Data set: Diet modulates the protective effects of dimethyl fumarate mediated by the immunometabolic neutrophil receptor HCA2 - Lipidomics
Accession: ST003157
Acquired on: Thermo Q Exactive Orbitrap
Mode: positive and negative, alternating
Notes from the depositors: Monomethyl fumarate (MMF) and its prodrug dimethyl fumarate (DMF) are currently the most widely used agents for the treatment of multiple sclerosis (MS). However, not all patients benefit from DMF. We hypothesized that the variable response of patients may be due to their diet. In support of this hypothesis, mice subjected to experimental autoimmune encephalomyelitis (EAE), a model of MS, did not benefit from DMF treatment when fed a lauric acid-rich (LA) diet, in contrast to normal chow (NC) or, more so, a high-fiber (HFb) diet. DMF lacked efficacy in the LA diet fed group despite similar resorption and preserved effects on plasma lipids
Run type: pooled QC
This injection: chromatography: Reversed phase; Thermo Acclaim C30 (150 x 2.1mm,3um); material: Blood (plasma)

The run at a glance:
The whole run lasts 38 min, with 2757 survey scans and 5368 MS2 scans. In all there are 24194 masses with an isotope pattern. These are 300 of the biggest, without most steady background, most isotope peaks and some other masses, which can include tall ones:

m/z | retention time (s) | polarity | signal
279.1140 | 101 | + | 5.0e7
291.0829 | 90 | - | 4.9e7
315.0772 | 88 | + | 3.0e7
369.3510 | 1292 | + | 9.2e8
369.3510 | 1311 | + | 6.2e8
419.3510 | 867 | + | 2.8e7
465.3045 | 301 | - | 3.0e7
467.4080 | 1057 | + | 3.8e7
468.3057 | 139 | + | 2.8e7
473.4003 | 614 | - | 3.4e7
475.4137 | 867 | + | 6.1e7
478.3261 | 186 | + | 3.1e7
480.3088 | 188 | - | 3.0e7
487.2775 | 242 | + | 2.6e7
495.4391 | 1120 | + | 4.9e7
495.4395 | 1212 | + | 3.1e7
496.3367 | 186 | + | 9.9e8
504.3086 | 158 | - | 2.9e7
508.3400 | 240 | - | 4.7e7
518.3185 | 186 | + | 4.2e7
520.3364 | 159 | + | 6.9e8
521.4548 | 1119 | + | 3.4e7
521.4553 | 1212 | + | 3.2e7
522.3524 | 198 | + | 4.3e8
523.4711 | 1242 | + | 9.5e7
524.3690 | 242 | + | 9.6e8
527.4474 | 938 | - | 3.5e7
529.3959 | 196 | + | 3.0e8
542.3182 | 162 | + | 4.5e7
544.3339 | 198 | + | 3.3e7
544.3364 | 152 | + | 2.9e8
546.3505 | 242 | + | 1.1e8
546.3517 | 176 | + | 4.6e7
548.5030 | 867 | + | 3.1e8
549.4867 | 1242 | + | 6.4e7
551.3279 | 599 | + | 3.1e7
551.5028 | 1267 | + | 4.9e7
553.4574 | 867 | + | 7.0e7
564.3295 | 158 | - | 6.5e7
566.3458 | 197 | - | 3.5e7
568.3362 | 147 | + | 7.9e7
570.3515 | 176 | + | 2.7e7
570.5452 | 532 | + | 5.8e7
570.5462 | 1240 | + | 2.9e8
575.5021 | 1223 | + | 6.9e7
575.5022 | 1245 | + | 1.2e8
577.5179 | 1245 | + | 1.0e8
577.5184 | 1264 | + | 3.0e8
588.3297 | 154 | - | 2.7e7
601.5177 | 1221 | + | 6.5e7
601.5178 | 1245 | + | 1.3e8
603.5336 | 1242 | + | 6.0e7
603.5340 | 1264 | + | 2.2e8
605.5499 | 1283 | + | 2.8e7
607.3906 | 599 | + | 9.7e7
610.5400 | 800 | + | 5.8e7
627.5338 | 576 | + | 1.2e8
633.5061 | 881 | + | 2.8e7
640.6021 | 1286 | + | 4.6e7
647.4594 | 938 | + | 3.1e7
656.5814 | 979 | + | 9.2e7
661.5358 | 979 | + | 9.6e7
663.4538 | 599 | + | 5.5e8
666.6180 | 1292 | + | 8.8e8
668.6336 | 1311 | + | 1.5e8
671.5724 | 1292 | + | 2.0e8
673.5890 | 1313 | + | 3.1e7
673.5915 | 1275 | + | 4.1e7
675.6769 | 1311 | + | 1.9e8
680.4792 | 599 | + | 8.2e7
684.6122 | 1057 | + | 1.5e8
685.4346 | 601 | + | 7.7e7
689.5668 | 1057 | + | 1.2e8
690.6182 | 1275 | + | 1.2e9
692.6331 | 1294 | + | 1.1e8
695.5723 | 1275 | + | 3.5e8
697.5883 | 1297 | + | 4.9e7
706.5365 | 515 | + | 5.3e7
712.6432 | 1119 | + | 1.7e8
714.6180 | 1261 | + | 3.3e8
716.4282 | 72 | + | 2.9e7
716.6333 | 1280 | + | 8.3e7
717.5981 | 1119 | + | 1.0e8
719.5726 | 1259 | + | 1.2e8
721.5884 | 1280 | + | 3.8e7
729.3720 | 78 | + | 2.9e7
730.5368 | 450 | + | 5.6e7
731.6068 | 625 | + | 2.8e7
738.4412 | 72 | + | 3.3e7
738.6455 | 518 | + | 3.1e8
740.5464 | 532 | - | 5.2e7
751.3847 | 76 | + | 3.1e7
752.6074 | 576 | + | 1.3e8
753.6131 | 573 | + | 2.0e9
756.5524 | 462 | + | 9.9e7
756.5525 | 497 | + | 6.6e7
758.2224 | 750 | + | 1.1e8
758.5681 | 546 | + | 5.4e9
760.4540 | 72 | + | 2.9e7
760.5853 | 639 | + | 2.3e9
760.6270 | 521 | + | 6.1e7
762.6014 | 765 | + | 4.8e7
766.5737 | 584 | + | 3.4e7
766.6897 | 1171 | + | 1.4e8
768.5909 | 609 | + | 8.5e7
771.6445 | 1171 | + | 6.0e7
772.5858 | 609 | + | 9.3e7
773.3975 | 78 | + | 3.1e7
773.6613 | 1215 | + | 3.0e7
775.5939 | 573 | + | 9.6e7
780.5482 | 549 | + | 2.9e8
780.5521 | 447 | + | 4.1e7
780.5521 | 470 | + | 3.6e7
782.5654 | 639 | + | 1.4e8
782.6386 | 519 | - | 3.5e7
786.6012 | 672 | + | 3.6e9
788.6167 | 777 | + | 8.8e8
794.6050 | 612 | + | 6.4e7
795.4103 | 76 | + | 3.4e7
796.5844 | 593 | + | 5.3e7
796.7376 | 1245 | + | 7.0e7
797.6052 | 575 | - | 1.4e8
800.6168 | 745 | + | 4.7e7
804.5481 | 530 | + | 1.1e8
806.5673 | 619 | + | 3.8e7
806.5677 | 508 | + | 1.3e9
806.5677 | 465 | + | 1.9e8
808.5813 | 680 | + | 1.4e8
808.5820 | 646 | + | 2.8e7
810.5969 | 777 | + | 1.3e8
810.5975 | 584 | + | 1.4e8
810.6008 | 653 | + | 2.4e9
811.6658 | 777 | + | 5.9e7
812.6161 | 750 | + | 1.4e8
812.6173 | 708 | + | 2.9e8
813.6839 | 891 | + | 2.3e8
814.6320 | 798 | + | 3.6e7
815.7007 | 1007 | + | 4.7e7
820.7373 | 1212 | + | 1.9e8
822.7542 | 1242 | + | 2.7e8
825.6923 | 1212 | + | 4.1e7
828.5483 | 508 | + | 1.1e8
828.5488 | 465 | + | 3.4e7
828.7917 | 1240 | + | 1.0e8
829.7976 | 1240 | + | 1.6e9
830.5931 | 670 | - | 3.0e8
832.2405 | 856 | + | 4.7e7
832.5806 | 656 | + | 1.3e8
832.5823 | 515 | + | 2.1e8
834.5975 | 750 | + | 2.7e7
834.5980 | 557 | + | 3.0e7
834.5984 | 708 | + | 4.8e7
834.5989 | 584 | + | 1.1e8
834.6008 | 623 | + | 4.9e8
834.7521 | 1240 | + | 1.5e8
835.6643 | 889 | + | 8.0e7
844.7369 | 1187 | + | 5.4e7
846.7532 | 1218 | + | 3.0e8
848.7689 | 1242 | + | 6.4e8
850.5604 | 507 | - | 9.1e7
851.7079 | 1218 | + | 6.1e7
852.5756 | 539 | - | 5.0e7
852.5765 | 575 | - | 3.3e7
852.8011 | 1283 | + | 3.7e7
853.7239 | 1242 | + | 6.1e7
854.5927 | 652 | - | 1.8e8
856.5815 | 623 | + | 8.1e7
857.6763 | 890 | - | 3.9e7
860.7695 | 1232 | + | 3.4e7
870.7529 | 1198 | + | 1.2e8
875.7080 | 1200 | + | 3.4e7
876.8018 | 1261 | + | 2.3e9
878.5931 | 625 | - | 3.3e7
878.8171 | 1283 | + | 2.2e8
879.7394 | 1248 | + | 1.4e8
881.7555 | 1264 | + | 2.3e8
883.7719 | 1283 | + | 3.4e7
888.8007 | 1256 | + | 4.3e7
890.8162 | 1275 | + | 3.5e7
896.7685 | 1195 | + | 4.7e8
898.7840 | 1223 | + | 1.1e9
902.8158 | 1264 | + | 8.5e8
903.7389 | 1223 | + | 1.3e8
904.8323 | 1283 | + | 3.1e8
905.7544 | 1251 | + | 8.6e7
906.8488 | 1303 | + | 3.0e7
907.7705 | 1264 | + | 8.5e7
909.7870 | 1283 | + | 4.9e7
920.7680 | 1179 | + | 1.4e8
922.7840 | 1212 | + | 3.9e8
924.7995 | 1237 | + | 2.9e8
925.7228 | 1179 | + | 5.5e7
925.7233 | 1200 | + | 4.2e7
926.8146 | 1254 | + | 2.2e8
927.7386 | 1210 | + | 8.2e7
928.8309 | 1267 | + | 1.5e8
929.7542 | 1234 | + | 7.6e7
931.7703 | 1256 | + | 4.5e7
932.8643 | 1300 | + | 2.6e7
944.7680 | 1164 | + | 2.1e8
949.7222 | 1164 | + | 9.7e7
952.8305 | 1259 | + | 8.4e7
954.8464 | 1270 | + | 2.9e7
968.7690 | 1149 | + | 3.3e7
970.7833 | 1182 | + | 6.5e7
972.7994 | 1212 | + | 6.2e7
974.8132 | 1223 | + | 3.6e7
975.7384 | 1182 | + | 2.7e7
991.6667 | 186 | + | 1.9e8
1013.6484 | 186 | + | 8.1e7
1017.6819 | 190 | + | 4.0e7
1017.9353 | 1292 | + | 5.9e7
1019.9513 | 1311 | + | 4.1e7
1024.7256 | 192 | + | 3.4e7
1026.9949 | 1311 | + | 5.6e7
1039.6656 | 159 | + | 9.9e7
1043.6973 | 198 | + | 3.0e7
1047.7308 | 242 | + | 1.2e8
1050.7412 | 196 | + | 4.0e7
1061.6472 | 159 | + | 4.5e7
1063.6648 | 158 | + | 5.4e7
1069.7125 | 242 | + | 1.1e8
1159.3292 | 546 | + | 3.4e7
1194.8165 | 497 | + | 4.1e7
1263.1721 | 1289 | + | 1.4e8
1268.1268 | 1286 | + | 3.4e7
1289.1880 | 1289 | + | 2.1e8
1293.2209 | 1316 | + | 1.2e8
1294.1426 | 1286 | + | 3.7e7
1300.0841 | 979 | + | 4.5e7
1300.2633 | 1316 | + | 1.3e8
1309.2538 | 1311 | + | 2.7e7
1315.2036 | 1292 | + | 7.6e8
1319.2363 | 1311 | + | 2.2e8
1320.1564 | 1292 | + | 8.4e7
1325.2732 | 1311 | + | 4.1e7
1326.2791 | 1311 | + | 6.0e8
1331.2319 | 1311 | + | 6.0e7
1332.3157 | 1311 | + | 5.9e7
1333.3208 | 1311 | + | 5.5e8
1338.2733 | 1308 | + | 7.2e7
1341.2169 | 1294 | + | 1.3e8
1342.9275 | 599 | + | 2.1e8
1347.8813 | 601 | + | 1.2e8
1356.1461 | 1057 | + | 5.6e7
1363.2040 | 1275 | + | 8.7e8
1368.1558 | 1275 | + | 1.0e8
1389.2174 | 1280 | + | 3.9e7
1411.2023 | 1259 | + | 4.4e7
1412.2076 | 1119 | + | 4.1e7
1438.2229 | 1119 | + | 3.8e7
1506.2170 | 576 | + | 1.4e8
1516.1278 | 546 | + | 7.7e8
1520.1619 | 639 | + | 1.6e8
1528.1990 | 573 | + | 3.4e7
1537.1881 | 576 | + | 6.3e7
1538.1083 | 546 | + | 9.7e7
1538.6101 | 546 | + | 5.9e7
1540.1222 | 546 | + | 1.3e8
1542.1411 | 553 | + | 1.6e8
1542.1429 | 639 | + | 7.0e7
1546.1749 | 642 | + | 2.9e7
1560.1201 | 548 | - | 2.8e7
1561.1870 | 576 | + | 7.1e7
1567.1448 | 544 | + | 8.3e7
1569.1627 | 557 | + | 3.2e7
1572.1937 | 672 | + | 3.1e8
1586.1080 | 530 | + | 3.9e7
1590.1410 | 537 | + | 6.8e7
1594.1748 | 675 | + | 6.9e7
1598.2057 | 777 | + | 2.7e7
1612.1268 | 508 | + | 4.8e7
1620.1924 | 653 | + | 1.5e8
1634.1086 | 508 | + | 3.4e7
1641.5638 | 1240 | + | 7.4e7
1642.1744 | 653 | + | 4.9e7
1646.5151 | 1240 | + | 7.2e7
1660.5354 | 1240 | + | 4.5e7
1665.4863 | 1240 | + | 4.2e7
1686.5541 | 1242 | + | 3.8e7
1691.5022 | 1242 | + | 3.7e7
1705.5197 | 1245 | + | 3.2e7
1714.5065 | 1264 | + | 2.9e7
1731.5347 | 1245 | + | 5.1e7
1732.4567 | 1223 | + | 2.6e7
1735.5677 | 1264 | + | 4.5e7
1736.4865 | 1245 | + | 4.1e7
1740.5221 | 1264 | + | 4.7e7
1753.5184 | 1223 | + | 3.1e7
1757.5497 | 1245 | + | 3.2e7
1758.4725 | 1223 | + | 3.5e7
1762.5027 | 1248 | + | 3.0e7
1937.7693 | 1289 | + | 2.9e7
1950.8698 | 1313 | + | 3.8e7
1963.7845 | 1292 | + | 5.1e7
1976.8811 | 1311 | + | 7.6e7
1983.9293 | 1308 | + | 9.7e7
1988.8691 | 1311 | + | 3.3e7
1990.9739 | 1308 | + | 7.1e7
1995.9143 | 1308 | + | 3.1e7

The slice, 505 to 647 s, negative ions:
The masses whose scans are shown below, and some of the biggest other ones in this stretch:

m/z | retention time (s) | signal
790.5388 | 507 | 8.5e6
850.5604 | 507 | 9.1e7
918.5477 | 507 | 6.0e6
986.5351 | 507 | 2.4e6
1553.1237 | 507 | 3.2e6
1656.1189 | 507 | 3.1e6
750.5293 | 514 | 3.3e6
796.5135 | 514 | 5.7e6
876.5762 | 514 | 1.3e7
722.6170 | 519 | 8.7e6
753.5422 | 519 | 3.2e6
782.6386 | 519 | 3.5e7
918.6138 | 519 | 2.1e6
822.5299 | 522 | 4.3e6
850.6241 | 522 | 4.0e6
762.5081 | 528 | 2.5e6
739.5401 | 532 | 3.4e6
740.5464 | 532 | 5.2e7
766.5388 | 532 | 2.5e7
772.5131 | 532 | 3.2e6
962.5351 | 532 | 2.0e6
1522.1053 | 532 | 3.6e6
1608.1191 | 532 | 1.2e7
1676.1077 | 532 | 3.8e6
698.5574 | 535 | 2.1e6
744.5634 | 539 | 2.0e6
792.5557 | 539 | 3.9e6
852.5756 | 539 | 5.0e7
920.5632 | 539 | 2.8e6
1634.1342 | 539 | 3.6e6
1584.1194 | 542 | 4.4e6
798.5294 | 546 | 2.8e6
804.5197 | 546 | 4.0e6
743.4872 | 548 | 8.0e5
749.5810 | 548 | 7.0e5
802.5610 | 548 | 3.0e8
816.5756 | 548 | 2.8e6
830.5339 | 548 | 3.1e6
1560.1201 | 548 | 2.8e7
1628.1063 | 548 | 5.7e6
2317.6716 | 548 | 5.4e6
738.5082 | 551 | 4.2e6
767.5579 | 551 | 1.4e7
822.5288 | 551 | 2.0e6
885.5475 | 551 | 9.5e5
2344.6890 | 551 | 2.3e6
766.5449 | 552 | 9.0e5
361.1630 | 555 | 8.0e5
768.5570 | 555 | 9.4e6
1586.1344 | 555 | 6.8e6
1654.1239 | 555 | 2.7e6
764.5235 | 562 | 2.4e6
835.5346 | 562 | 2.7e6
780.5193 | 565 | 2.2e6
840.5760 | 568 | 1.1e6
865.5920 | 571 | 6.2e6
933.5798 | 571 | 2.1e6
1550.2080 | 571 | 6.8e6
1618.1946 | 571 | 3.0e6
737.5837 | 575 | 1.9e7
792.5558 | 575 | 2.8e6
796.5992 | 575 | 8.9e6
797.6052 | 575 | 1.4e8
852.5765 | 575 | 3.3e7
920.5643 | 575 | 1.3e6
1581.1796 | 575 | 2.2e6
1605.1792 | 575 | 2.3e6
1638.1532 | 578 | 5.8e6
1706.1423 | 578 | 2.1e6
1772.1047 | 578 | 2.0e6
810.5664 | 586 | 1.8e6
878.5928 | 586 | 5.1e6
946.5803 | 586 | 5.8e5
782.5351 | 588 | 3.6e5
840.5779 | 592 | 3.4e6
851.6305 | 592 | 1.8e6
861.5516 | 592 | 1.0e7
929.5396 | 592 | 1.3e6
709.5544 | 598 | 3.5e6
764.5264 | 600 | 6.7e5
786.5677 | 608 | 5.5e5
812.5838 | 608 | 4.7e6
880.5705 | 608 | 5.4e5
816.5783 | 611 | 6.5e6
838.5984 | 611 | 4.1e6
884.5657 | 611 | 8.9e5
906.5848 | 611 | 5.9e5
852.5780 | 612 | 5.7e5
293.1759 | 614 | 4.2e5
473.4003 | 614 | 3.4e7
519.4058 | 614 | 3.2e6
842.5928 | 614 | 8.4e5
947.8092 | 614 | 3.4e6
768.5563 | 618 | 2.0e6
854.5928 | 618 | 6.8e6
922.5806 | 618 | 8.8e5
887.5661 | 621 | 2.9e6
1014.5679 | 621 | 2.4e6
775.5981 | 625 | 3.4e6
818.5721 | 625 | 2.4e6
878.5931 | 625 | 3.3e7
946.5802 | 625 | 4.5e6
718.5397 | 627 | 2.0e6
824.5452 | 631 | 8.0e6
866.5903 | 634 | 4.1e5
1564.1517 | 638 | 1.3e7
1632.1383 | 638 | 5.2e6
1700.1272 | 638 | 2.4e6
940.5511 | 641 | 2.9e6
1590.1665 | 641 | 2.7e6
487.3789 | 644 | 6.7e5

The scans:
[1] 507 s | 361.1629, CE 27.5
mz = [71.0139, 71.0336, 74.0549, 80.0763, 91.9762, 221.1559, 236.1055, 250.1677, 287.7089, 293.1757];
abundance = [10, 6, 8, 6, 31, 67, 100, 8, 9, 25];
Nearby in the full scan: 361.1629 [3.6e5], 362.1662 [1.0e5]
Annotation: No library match. Candidate ion formulas, none certain: C20H25O6-, score 0.26.

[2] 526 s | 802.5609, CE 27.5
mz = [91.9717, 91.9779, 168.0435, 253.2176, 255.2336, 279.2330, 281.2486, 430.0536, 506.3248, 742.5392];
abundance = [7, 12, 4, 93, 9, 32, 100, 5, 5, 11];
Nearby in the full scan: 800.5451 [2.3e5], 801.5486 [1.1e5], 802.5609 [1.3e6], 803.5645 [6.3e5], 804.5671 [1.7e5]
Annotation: Lipid: PC 16:1_18:1 (C42H80NO8P, [M+HCOO]-).
Peaks:
- 253.2176 = C16H29O2-
- 255.2336 = C16H31O2-
- 279.2330 = C18H31O2-
- 281.2486 = C18H33O2-
- 506.3248 = C25H49NO7P-
- 742.5392 = C41H77NO8P- (C2H4O2 lost)

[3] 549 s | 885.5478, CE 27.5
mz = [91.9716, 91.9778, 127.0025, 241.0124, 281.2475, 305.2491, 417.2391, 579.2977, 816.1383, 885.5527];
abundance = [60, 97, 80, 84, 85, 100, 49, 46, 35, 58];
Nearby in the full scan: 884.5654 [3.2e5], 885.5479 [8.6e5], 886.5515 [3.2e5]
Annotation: The fragments point to phosphatidylinositol: PI 18:1_20:3, C47H83O13P, [M-H]-.
Peaks:
- 241.0124 = C6H10O8P-
- 281.2475 = C18H33O2-
- 305.2491 = C20H33O2-
- 579.2977 = C27H48O11P-
- 885.5527 = C47H82O13P- precursor

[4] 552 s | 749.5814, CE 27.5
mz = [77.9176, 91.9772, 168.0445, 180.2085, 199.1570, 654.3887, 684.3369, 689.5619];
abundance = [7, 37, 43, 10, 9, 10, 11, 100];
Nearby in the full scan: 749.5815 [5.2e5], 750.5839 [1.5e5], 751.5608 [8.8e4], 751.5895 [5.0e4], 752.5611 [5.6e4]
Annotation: [M+HCOO]- of SM 34:0;O2, C39H81N2O6P (rule-based lipid annotation).
Peaks:
- 168.0445 = C4H11NO4P-
- 689.5619 = C38H78N2O6P- (C2H4O2 lost)

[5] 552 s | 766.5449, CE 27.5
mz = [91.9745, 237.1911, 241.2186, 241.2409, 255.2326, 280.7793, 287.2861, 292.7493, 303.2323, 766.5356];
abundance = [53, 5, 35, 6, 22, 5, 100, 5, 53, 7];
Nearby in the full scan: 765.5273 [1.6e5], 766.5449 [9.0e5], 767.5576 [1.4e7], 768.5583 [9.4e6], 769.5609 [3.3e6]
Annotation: Ion C43H77NO8P-, likely [M-H]- of C43H78NO8P; structure open. Class: Glycerophospholipids.
Peaks:
- 241.2186 = C15H29O2-
- 255.2326 = C16H31O2-
- 303.2323 = C20H31O2-
- 766.5356 = C43H77NO8P- precursor

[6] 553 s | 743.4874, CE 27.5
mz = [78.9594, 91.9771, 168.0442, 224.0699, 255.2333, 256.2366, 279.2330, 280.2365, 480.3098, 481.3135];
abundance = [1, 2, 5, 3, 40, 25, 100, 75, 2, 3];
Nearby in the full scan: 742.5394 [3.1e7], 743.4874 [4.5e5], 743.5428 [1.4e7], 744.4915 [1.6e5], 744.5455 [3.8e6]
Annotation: Ion C40H72O10P-, likely [M-H]- of C40H73O10P; structure open. Class: Glycerophospholipids.
Peaks:
- 255.2333 = C16H31O2-
- 279.2330 = C18H31O2-

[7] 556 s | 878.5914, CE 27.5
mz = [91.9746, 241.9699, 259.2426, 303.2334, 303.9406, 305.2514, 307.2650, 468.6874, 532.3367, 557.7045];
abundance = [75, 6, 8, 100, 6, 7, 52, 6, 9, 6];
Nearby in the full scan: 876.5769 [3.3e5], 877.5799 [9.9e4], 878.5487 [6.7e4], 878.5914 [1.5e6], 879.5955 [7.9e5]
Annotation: The ion is C49H85NO10P-. Class: Glycerophospholipids.
Peaks:
- 241.9699 = C4H5NO9P-
- 259.2426 = C19H31-
- 303.2334 = C20H31O2-
- 305.2514 = C20H33O2-
- 307.2650 = C20H35O2-

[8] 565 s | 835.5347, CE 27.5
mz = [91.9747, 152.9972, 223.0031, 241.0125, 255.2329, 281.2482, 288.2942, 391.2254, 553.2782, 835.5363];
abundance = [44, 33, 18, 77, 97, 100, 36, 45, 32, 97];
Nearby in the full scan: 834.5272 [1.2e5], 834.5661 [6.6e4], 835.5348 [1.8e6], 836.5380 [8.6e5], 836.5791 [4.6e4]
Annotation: PI 16:0_18:1, C43H81O13P, [M-H]-; phosphatidylinositol by its class-specific fragments.
Peaks:
- 152.9972 = C3H6O5P-
- 241.0125 = C6H10O8P-
- 255.2329 = C16H31O2-
- 281.2482 = C18H33O2-
- 391.2254 = C19H36O6P-
- 553.2782 = C25H46O11P-
- 835.5363 = C43H80O13P- precursor

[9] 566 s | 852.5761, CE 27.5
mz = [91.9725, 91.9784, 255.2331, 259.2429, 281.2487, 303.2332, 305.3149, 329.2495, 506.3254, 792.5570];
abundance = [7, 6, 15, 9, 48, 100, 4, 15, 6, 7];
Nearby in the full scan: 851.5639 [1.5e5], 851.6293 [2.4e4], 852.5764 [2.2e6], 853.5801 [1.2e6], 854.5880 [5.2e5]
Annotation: Lipid: PC 18:1_20:4 (C46H82NO8P, [M+HCOO]-).
Peaks:
- 255.2331 = C16H31O2-
- 259.2429 = C19H31-
- 281.2487 = C18H33O2-
- 303.2332 = C20H31O2-
- 329.2495 = C22H33O2-
- 506.3254 = C25H49NO7P-
- 792.5570 = C45H79NO8P- (C2H4O2 lost)

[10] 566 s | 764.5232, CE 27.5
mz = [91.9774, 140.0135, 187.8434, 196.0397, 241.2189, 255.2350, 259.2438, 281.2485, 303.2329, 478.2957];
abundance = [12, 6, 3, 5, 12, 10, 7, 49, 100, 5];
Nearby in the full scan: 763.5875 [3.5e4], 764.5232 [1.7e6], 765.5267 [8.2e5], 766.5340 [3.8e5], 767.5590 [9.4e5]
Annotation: Fragments are those of a phosphatidylethanolamine. Mass fits PE 18:1_20:4, C43H76NO8P, as [M-H]-.
Peaks:
- 241.2189 = C15H29O2-
- 255.2350 = C16H31O2-
- 259.2438 = C19H31-
- 281.2485 = C18H33O2-
- 303.2329 = C20H31O2-
- 478.2957 = C23H45NO7P-

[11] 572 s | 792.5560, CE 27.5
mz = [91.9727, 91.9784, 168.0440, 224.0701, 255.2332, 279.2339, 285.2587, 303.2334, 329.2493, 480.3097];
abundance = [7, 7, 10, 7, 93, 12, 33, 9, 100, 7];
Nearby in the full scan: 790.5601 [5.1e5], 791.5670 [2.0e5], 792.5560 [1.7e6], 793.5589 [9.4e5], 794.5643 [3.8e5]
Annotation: Ion C45H79NO8P-, likely [M-H]- of C45H80NO8P; structure open. Class: Glycerophospholipids.
Candidates for C45H80NO8P [M-H]-, with the chance of each:
- PE-NMe2(16:0/22:5(4Z,7Z,10Z,13Z,16Z)), CCCCCC=CCC=CCC=CCC=CCC=CCCC(=O)OC(COC(=O)CCCCCCCCCCCCCCC)COP(=O)(O)OCCN(C)C, p=0.21
- PE-NMe2(22:5(4Z,7Z,10Z,13Z,16Z)/16:0), CCCCCC=CCC=CCC=CCC=CCC=CCCC(=O)OCC(COP(=O)(O)OCCN(C)C)OC(=O)CCCCCCCCCCCCCCC, p=0.15
- PE-NMe2(20:4(5Z,8Z,11Z,14Z)/18:1(11Z)), CCCCCC=CCC=CCC=CCC=CCCCC(=O)OCC(COP(=O)(O)OCCN(C)C)OC(=O)CCCCCCCCCC=CCCCCCC, p=0.06
- PE-NMe2(18:1(9Z)/20:4(8Z,11Z,14Z,17Z)), CCC=CCC=CCC=CCC=CCCCCCCC(=O)OC(COC(=O)CCCCCCCC=CCCCCCCCC)COP(=O)(O)OCCN(C)C, p=0.04
- none of these, p=0.54
Peaks:
- 168.0440 = C4H11NO4P-
- 224.0701 = C7H15NO5P-
- 255.2332 = C16H31O2-
- 279.2339 = C18H31O2-
- 285.2587 = C21H33-
- 303.2334 = C20H31O2-
- 329.2493 = C22H33O2-
- 480.3097 = C23H47NO7P-

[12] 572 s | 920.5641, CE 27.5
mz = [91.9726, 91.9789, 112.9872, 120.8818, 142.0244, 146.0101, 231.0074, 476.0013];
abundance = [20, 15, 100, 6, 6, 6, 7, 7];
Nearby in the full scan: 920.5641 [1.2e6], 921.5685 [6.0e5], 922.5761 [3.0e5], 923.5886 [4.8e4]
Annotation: Comes out with scan 9, and the two masses fit one molecule, C46H82NO8P, as [M+HCOO]- there and [M+HCOO+HCOONa]- here. So this ion is probably C48H84NNaO12P-.
Peaks:
- 146.0101 = C4H4NO5-

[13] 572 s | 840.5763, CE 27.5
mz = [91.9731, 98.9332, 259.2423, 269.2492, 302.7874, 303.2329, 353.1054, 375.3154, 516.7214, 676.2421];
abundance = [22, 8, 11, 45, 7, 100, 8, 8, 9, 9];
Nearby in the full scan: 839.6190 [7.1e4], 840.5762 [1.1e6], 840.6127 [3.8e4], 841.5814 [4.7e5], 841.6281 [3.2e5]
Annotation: The ion is C46H83NO10P-. Class: Glycerophospholipids.
Peaks:
- 259.2423 = C19H31-
- 269.2492 = C17H33O2-
- 303.2329 = C20H31O2-
- 353.1054 = C20H17O6-

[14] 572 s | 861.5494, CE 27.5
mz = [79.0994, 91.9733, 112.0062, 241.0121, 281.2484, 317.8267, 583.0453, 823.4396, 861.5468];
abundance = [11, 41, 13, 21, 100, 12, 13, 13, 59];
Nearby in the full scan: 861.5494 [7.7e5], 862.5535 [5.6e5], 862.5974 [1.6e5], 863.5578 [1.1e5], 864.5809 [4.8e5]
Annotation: PI 18:1_18:1, C45H83O13P, [M-H]-; phosphatidylinositol by its class-specific fragments.
Peaks:
- 241.0121 = C6H10O8P-
- 281.2484 = C18H33O2-
- 861.5468 = C45H82O13P- precursor

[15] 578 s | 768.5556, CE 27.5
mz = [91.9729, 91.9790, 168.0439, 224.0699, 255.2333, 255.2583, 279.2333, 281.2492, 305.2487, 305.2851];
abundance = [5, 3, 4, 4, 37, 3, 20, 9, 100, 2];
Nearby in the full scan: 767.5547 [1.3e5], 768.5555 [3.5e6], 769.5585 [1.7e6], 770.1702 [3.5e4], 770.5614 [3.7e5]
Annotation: Lipid PE 38:3 (C43H80NO8P, [M-H]-); chains and positions are not fixed.
Peaks:
- 168.0439 = C4H11NO4P-
- 255.2333 = C16H31O2-
- 279.2333 = C18H31O2-
- 281.2492 = C18H33O2-
- 305.2487 = C20H33O2-

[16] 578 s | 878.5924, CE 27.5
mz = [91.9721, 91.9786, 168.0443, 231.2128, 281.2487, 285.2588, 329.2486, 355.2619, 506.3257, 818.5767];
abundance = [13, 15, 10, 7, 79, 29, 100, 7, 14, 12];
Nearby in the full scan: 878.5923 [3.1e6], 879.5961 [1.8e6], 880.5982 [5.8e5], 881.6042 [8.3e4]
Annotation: [M+HCOO]- of PC 18:1_22:5, C48H84NO8P (rule-based lipid annotation). Double-bond positions are not determined.
Peaks:
- 168.0443 = C4H11NO4P-
- 231.2128 = C17H27-
- 281.2487 = C18H33O2-
- 285.2588 = C21H33-
- 329.2486 = C22H33O2-
- 355.2619 = C17H40O5P-
- 506.3257 = C25H49NO7P-
- 818.5767 = C47H81NO8P- (C2H4O2 lost)

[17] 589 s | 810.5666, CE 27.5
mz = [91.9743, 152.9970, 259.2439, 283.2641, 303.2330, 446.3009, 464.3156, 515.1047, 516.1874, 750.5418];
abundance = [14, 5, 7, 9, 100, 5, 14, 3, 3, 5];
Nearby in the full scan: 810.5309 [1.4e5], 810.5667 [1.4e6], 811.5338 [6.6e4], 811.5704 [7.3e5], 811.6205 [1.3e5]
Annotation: A weak lead: PC O-36:5, C44H80NO7P, [M+HCOO]-.
Peaks:
- 152.9970 = C3H6O5P-
- 259.2439 = C19H31-
- 283.2641 = C18H35O2-
- 303.2330 = C20H31O2-
- 464.3156 = C23H47NO6P-
- 750.5418 = C43H77NO7P- (C2H4O2 lost)

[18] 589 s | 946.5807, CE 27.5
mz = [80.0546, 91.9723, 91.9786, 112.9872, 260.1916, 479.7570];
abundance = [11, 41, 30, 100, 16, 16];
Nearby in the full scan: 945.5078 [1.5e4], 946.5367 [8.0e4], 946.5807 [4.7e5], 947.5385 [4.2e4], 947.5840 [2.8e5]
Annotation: Elutes with scan 16, and together they fit one molecule, C48H84NO8P, as [M+HCOO]- there and [M+HCOO+HCOONa]- here. That would make the ion C50H86NNaO12P-.

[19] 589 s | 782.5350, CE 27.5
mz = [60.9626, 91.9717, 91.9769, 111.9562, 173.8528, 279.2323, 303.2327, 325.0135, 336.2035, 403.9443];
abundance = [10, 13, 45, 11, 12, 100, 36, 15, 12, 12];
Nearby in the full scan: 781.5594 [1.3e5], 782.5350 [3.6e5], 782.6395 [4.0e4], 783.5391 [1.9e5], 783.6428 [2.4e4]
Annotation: Ion formula probably C43H77NO9P-.
Peaks:
- 279.2323 = C18H31O2-
- 303.2327 = C20H31O2-

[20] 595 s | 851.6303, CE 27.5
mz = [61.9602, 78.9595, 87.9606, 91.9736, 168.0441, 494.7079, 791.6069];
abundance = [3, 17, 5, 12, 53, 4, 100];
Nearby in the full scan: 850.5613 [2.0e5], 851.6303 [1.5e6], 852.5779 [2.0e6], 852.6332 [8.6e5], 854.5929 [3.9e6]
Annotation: A weak lead: SM 42:5;O2, C47H87N2O6P, [M+HCOO]-.
Peaks:
- 78.9595 = O3P-
- 168.0441 = C4H11NO4P-
- 791.6069 = C46H84N2O6P- (C2H4O2 lost)

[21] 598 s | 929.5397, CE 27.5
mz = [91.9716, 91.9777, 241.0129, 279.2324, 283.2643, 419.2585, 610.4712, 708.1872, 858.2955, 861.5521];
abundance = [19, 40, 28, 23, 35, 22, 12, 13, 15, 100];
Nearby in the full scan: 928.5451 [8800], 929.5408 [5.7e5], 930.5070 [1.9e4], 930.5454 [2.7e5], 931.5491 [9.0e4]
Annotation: This mass peaks at the same time as that of scan 14, and the two masses fit one molecule, C45H83O13P, as [M-H]- there and [M-H+HCOONa]- here. Probably PI 36:2, C45H83O13P, as [M-H+HCOONa]-. This ion alone may not settle the call.
Peaks:
- 283.2643 = C18H35O2-

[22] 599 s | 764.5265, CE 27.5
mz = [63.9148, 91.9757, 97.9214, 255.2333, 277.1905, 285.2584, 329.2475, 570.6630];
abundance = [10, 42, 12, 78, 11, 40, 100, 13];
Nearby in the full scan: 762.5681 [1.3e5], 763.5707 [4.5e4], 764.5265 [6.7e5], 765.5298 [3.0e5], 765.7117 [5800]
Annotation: Ion C43H75NO8P-, likely [M-H]- of C43H76NO8P; structure open. Class: Glycerophospholipids.
Peaks:
- 255.2333 = C16H31O2-
- 285.2584 = C21H33-
- 329.2475 = C22H33O2-

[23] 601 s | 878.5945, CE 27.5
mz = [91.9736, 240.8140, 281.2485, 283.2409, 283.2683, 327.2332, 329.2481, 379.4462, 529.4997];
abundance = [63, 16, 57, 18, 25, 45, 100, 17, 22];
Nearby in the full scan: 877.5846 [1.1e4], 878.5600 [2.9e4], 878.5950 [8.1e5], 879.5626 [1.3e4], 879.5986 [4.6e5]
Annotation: Ion C49H85NO10P-, likely [M+HCOO]- of C48H84NO8P; structure open. Class: Glycerophospholipids.
Peaks:
- 281.2485 = C18H33O2-
- 329.2481 = C22H33O2-
- 529.4997 = C36H65O2-

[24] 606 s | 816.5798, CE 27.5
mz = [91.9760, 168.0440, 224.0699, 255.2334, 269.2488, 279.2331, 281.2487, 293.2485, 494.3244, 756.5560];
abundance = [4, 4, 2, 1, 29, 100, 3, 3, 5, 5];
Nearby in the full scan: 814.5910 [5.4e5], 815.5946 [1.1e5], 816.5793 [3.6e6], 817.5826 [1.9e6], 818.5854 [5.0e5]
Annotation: Lipid: PC 17:0_18:2 (C43H82NO8P, [M+HCOO]-). Chain lengths come from the fragments; sn-positions and double-bond positions are open.
Peaks:
- 269.2488 = C17H33O2-
- 279.2331 = C18H31O2-
- 494.3244 = C24H49NO7P-
- 756.5560 = C42H79NO8P- (C2H4O2 lost)

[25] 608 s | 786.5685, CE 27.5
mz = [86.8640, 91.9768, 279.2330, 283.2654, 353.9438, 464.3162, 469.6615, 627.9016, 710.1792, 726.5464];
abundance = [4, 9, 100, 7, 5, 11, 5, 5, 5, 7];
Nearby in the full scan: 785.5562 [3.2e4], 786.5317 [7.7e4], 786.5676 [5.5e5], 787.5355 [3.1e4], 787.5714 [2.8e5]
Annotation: A weak lead: PC O-34:3, C42H80NO7P, [M+HCOO]-.
Peaks:
- 279.2330 = C18H31O2-
- 283.2654 = C18H35O2-
- 464.3162 = C23H47NO6P-
- 726.5464 = C41H77NO7P- (C2H4O2 lost)

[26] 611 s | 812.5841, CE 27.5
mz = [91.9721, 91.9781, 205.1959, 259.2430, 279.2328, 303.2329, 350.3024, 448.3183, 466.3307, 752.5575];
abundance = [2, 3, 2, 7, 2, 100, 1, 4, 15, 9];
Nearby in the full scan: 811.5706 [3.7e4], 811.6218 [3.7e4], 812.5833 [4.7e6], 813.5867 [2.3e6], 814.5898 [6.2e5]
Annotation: A weak lead: PC O-36:4, C44H82NO7P, [M+HCOO]-.
Peaks:
- 259.2430 = C19H31-
- 303.2329 = C20H31O2-
- 448.3183 = C23H47NO5P-
- 466.3307 = C23H49NO6P-
- 752.5575 = C43H79NO7P- (C2H4O2 lost)

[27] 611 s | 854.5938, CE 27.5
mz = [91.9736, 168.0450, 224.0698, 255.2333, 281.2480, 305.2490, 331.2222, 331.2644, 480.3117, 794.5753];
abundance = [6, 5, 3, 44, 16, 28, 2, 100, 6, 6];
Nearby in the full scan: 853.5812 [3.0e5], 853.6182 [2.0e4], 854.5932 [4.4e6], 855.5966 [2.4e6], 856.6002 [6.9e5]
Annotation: Fragments are those of a phosphatidylcholine. Mass fits PC 38:4, C46H84NO8P, as [M+HCOO]-.
Peaks:
- 255.2333 = C16H31O2-
- 281.2480 = C18H33O2-
- 305.2490 = C20H33O2-
- 331.2644 = C22H35O2-
- 480.3117 = C23H47NO7P-
- 794.5753 = C45H81NO8P- (C2H4O2 lost)

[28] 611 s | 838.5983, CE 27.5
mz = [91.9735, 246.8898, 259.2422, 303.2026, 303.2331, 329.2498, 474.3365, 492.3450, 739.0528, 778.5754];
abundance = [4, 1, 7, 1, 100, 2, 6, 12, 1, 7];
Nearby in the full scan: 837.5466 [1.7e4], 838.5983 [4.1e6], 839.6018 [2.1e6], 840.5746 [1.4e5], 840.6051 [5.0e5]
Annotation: Ion C47H85NO9P-, likely [M+HCOO]- of C46H84NO7P; structure open. Class: Glycerophospholipids.
Peaks:
- 259.2422 = C19H31-
- 303.2331 = C20H31O2-
- 474.3365 = C25H49NO5P-
- 492.3450 = C25H51NO6P-
- 778.5754 = C45H81NO7P- (C2H4O2 lost)

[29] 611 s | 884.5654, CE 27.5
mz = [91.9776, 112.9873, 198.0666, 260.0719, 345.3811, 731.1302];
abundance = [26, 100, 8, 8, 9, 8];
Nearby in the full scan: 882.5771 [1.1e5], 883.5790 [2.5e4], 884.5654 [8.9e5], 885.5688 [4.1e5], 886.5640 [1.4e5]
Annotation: Comes out with scan 24, and the two masses fit one molecule, C43H82NO8P, as [M+HCOO]- there and [M+HCOO+HCOONa]- here. Without that clue: A weak lead: PS 39:4, C45H80NO10P, [M+CH3COO]-.
Peaks:
- 112.9873 = C4HO4-

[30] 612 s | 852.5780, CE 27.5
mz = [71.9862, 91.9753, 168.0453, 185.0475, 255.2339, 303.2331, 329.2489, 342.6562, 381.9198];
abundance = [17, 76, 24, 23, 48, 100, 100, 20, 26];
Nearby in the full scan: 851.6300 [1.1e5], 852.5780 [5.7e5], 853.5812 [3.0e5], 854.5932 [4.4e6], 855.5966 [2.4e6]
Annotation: A weak lead: PC 38:5, C46H82NO8P, [M+HCOO]-. A better scan would help confirm this.
Peaks:
- 168.0453 = C11H6NO-
- 185.0475 = C8H9O5-
- 255.2339 = C16H31O2-
- 303.2331 = C20H31O2-
- 329.2489 = C22H33O2-

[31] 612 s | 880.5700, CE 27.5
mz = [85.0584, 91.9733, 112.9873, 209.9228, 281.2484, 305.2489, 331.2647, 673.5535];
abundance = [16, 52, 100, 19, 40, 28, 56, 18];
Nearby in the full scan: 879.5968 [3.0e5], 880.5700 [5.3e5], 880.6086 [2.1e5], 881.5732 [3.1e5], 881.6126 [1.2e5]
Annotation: Appears at about the same time as scan 26, and together they fit one molecule, C44H82NO7P, as [M+HCOO]- there and [M+HCOO+HCOONa]- here. The ion is then C46H84NNaO11P-.
Peaks:
- 112.9873 = C4HO4-

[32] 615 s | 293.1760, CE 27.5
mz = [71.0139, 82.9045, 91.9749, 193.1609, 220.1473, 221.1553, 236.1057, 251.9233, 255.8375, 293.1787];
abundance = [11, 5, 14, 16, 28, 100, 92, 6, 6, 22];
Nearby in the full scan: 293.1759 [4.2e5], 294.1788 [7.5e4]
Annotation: Ion C17H25O4-, likely [M-H]- of C17H26O4; structure open.
Candidates for C17H26O4 [M-H]-, with the chance of each:
- CC(C)(C)C1=CC(O)(CCC(=O)O)C=C(C(C)(C)C)C1=O, p=0.36
- CCOC(=O)C1=CC(O)(C(C)(C)C)C(=O)C(C(C)(C)C)=C1, p=0.04
- (3,5-ditert-butyl-4-hydroxyphenyl) 3-hydroxypropanoate, CC(C)(C)c1cc(OC(=O)CCO)cc(C(C)(C)C)c1O, p=0.04
- none of these, p=0.56
Peaks:
- 71.0139 = C3H3O2-
- 193.1609 = C13H21O-
- 220.1473 = C14H20O2-•
- 221.1553 = C14H21O2- (C3H4O2 lost)
- 236.1057 = C13H16O4-•
- 293.1787 = C17H25O4- precursor

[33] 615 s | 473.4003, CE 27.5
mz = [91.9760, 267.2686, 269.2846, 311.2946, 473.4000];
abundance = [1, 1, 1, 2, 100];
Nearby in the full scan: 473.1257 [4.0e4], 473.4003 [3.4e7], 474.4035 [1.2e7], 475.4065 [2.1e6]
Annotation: Ion C31H53O3-, likely [M-H]- of C31H54O3; structure open. Class: Fatty Acyls.
Candidates for C31H54O3 [M-H]-, with the chance of each:
- octadecyl 3-(3-tert-butyl-4-hydroxyphenyl)propanoate, CCCCCCCCCCCCCCCCCCOC(=O)CCc1ccc(O)c(C(C)(C)C)c1, p=0.23
- octadecyl 3-(3-butan-2-yl-4-hydroxyphenyl)propanoate, CCCCCCCCCCCCCCCCCCOC(=O)CCc1ccc(O)c(C(C)CC)c1, p=0.09
- octadecyl 3-(2-tert-butyl-4-hydroxyphenyl)propanoate, CCCCCCCCCCCCCCCCCCOC(=O)CCc1ccc(O)cc1C(C)(C)C, p=0.05
- octadecyl 3-(3-butyl-4-hydroxyphenyl)propanoate, CCCCCCCCCCCCCCCCCCOC(=O)CCc1ccc(O)c(CCCC)c1, p=0.03
- none of these, p=0.60
Peaks:
- 267.2686 = C18H35O-
- 269.2846 = C18H37O-
- 311.2946 = C20H39O2-
- 473.4000 = C31H53O3- precursor

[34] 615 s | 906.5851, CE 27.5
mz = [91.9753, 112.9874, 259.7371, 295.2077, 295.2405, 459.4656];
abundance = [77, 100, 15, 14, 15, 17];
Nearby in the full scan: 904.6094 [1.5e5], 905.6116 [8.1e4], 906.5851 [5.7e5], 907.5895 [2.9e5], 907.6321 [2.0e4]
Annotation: Comes out with scan 28, and the two masses fit one molecule, C46H84NO7P, as [M+HCOO]- there and [M+HCOO+HCOONa]- here. So this ion is probably C48H86NNaO11P-.
Peaks:
- 112.9874 = C4HO4-
- 295.2077 = C21H27O-

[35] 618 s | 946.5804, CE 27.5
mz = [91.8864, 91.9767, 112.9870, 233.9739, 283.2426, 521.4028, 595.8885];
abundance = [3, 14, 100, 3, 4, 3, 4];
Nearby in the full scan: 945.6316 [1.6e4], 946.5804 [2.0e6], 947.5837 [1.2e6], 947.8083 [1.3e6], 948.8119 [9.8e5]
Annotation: The ion is C50H86NNaO12P-. This ion alone may not settle the call.
Peaks:
- 112.9870 = C2H2NaO4-

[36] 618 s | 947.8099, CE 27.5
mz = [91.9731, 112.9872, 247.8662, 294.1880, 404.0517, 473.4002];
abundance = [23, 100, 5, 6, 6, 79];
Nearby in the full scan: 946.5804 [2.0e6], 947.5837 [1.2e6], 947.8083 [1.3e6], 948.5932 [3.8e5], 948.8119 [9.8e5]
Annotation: Appears at about the same time as scan 33, and the two masses fit one molecule, C31H54O3, as [M-H]- there and [2M-H]- here. So this ion is probably C62H107O6-.
Peaks:
- 112.9872 = C4HO4-
- 473.4002 = C31H53O3-

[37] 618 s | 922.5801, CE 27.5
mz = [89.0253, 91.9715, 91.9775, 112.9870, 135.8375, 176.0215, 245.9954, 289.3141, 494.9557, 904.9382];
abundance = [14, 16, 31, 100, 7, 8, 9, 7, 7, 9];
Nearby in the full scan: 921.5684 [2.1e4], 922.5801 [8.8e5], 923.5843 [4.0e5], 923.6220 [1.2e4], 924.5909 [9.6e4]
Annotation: Comes out with scan 27, and together they fit one molecule, C46H84NO8P, as [M+HCOO]- there and [M+HCOO+HCOONa]- here. The ion is then C48H86NNaO12P-.
Peaks:
- 89.0253 = C3H5O3-
- 112.9870 = C2H2NaO4-
- 176.0215 = C5H6NO6-

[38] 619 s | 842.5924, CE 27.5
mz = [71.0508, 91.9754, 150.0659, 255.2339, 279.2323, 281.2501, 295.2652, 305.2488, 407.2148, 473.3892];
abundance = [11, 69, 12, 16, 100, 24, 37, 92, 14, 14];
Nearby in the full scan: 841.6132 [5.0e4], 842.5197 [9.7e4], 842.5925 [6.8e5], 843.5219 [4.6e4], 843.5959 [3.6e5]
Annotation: Ion C46H85NO10P-, likely [M+HCOO]- of C45H84NO8P; structure open. Class: Glycerophospholipids.
Peaks:
- 71.0508 = C4H7O-
- 255.2339 = C16H31O2-
- 279.2323 = C18H31O2-
- 281.2501 = C18H33O2-
- 295.2652 = C19H35O2-
- 305.2488 = C20H33O2-

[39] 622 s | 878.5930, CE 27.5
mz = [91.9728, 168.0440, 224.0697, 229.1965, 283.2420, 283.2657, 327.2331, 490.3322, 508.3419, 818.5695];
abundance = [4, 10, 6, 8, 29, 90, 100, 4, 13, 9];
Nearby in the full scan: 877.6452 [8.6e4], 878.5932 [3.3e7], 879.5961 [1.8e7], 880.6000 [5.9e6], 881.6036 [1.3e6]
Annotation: PC 18:0_22:6, C48H84NO8P, [M+HCOO]-; phosphatidylcholine by its class-specific fragments.
Peaks:
- 168.0440 = C4H11NO4P-
- 224.0697 = C7H15NO5P-
- 229.1965 = C17H25-
- 283.2420 = C21H31-
- 283.2657 = C18H35O2-
- 818.5695 = C47H81NO8P- (C2H4O2 lost)

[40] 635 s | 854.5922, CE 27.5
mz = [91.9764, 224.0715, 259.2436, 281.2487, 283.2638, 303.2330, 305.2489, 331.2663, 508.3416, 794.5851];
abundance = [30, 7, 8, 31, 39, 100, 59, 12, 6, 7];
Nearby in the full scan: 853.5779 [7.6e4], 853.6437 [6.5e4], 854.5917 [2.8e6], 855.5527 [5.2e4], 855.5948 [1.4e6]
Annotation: The ion is C47H85NO10P-. Class: Glycerophospholipids.
Peaks:
- 259.2436 = C19H31-
- 281.2487 = C18H33O2-
- 283.2638 = C18H35O2-
- 303.2330 = C20H31O2-
- 305.2489 = C20H33O2-
- 331.2663 = C22H35O2-
- 508.3416 = C25H51NO7P-

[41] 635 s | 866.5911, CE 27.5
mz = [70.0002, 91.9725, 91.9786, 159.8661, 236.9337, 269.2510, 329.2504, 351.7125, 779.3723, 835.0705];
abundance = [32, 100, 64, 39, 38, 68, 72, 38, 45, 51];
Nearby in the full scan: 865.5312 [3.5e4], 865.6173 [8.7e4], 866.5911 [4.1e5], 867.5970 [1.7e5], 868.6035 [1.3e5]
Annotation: Ion formula probably C48H85NO10P-. Some main peaks are unassigned, so the spectrum may be mixed.

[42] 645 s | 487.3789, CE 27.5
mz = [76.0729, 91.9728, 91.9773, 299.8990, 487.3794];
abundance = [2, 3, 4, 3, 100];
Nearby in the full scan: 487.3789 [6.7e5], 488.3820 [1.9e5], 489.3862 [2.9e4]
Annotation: Ion formula probably C31H51O4-.

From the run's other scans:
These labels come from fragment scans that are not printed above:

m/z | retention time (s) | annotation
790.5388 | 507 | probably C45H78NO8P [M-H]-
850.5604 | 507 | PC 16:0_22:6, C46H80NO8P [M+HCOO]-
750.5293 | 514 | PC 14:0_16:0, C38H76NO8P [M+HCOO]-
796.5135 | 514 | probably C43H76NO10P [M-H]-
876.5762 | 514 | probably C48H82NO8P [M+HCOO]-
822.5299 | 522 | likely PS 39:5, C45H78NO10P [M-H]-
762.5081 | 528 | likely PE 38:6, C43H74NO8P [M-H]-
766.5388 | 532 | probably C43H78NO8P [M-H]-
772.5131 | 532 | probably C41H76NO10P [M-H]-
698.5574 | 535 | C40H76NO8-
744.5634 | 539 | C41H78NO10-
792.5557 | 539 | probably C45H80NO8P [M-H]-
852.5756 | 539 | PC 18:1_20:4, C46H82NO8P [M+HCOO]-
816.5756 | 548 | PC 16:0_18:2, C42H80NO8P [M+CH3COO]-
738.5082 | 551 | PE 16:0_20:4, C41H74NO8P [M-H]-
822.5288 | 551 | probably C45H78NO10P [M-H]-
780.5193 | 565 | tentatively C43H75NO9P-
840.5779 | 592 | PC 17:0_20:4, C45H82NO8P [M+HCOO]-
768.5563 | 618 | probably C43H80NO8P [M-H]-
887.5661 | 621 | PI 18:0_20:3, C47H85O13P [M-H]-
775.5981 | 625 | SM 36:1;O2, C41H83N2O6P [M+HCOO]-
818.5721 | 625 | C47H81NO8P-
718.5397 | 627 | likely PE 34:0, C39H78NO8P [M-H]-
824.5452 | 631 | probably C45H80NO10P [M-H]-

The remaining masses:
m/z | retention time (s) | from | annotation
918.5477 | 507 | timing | probably [M+HCOO+HCOONa]- of the molecule that gives 850.5604 (PC 16:0_22:6)
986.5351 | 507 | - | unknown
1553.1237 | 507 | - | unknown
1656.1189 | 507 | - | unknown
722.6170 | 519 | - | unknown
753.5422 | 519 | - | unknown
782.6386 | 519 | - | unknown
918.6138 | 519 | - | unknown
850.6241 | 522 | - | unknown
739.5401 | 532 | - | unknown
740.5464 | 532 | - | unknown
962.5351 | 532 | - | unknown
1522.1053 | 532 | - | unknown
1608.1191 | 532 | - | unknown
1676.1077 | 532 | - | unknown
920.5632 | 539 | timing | probably [M+HCOO+HCOONa]- of the molecule that gives 852.5756 (PC 18:1_20:4)
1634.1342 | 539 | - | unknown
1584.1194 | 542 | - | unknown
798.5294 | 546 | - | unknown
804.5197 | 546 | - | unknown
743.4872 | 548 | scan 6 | probably C40H73O10P [M-H]-
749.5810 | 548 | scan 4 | SM 34:0;O2, C39H81N2O6P [M+HCOO]-
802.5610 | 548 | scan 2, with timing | probably [M+HCOO]- of the molecule that gives 816.5756 (PC 16:0_18:2)
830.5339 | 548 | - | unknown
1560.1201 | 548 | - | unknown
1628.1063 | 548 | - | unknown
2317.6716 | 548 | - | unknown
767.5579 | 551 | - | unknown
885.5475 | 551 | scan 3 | PI 18:1_20:3, C47H83O13P [M-H]-
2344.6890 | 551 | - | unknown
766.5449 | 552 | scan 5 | probably C43H78NO8P [M-H]-
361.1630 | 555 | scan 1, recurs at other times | unknown (perhaps background, or a peak's tail)
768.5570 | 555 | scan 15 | PE 38:3, C43H80NO8P [M-H]-
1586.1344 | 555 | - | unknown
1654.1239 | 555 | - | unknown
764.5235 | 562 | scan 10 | PE 18:1_20:4, C43H76NO8P [M-H]-
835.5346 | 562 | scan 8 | PI 16:0_18:1, C43H81O13P [M-H]-
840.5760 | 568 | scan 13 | C46H83NO10P-
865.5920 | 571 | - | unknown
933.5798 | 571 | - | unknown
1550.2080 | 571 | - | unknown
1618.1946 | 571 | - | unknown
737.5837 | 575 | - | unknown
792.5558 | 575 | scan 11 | probably C45H80NO8P [M-H]-
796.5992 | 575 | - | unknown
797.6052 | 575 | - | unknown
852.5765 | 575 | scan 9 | PC 18:1_20:4, C46H82NO8P [M+HCOO]-
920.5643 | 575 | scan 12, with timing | probably [M+HCOO+HCOONa]- of the molecule that gives 852.5765 (PC 18:1_20:4)
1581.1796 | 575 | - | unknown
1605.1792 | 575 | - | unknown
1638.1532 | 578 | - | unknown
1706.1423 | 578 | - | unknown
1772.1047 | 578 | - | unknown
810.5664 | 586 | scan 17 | tentatively PC O-36:5, C44H80NO7P [M+HCOO]-
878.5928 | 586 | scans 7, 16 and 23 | PC 18:1_22:5, C48H84NO8P [M+HCOO]-
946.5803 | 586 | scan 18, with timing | probably [M+HCOO+HCOONa]- of the molecule that gives 878.5928 (PC 18:1_22:5)
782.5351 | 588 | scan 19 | tentatively C43H77NO9P-
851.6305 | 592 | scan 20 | tentatively SM 42:5;O2, C47H87N2O6P [M+HCOO]-
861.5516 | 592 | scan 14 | PI 18:1_18:1, C45H83O13P [M-H]-
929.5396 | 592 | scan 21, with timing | probably [M-H+HCOONa]- of the molecule that gives 861.5516 (PI 18:1_18:1)
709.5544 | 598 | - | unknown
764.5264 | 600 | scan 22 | probably C43H76NO8P [M-H]-
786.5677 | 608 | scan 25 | tentatively PC O-34:3, C42H80NO7P [M+HCOO]-
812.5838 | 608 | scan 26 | tentatively PC O-36:4, C44H82NO7P [M+HCOO]-
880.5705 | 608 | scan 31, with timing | probably [M+HCOO+HCOONa]- of the molecule that gives 812.5838 (tentatively PC O-36:4)
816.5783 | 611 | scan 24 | PC 17:0_18:2, C43H82NO8P [M+HCOO]-
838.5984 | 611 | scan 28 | probably C46H84NO7P [M+HCOO]-
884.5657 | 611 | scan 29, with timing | tentatively PS 39:4, C45H80NO10P [M+CH3COO]-, though it may just be [M+HCOO+HCOONa]- of the molecule that gives 816.5783 (PC 17:0_18:2)
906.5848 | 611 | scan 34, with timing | probably [M+HCOO+HCOONa]- of the molecule that gives 838.5984 (C46H84NO7P)
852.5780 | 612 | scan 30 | tentatively PC 38:5, C46H82NO8P [M+HCOO]-
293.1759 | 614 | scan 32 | probably C17H26O4 [M-H]-
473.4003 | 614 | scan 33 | probably C31H54O3 [M-H]-
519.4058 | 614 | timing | probably [M+HCOO]- of the molecule that gives 473.4003 (C31H54O3)
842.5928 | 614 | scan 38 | probably C45H84NO8P [M+HCOO]-
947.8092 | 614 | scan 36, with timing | probably [2M-H]- of the molecule that gives 473.4003 (C31H54O3)
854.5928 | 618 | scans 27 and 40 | PC 38:4, C46H84NO8P [M+HCOO]-
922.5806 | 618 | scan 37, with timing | probably [M+HCOO+HCOONa]- of the molecule that gives 854.5928 (PC 38:4)
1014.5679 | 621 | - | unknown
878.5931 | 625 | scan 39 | PC 18:0_22:6, C48H84NO8P [M+HCOO]-
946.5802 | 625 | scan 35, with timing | probably [M+HCOO+HCOONa]- of the molecule that gives 878.5931 (PC 18:0_22:6)
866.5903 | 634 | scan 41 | tentatively C48H85NO10P- (the spectrum may be mixed)
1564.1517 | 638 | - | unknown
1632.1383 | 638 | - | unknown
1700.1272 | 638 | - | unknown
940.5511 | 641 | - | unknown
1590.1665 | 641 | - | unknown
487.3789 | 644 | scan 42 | tentatively C31H51O4-

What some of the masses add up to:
- At 507 s, 2 masses probably come from one molecule, PC 16:0_22:6 (C46H80NO8P): 850.5604 [M+HCOO]- and 918.5477 [M+HCOO+HCOONa]-.
- At 539 s, 2 masses probably come from one molecule, PC 18:1_20:4 (C46H82NO8P): 852.5756 [M+HCOO]- and 920.5632 [M+HCOO+HCOONa]-.
- At 548 s, 2 masses probably come from one molecule, PC 16:0_18:2 (C42H80NO8P): 816.5756 [M+CH3COO]- and 802.5610 [M+HCOO]-.
- At 575 s, 2 masses probably come from one molecule, PC 18:1_20:4 (C46H82NO8P): 852.5765 [M+HCOO]- and 920.5643 [M+HCOO+HCOONa]-.
- At 586 s, 2 masses probably come from one molecule, PC 18:1_22:5 (C48H84NO8P): 878.5928 [M+HCOO]- and 946.5803 [M+HCOO+HCOONa]-.
- At 592 s, 2 masses probably come from one molecule, PI 18:1_18:1 (C45H83O13P): 861.5516 [M-H]- and 929.5396 [M-H+HCOONa]-.
- At 608 s, 2 masses probably come from one molecule, tentatively PC O-36:4 (C44H82NO7P): 812.5838 [M+HCOO]- and 880.5705 [M+HCOO+HCOONa]-.
- At 611 s, 2 masses probably come from one molecule, C46H84NO7P: 838.5984 [M+HCOO]- and 906.5848 [M+HCOO+HCOONa]-.
- At 614 s, 3 masses probably come from one molecule, C31H54O3: 473.4003 [M-H]-, 519.4058 [M+HCOO]- and 947.8092 [2M-H]-.
- At 618 s, 2 masses probably come from one molecule, PC 38:4 (C46H84NO8P): 854.5928 [M+HCOO]- and 922.5806 [M+HCOO+HCOONa]-.
- At 625 s, 2 masses probably come from one molecule, PC 18:0_22:6 (C48H84NO8P): 878.5931 [M+HCOO]- and 946.5802 [M+HCOO+HCOONa]-.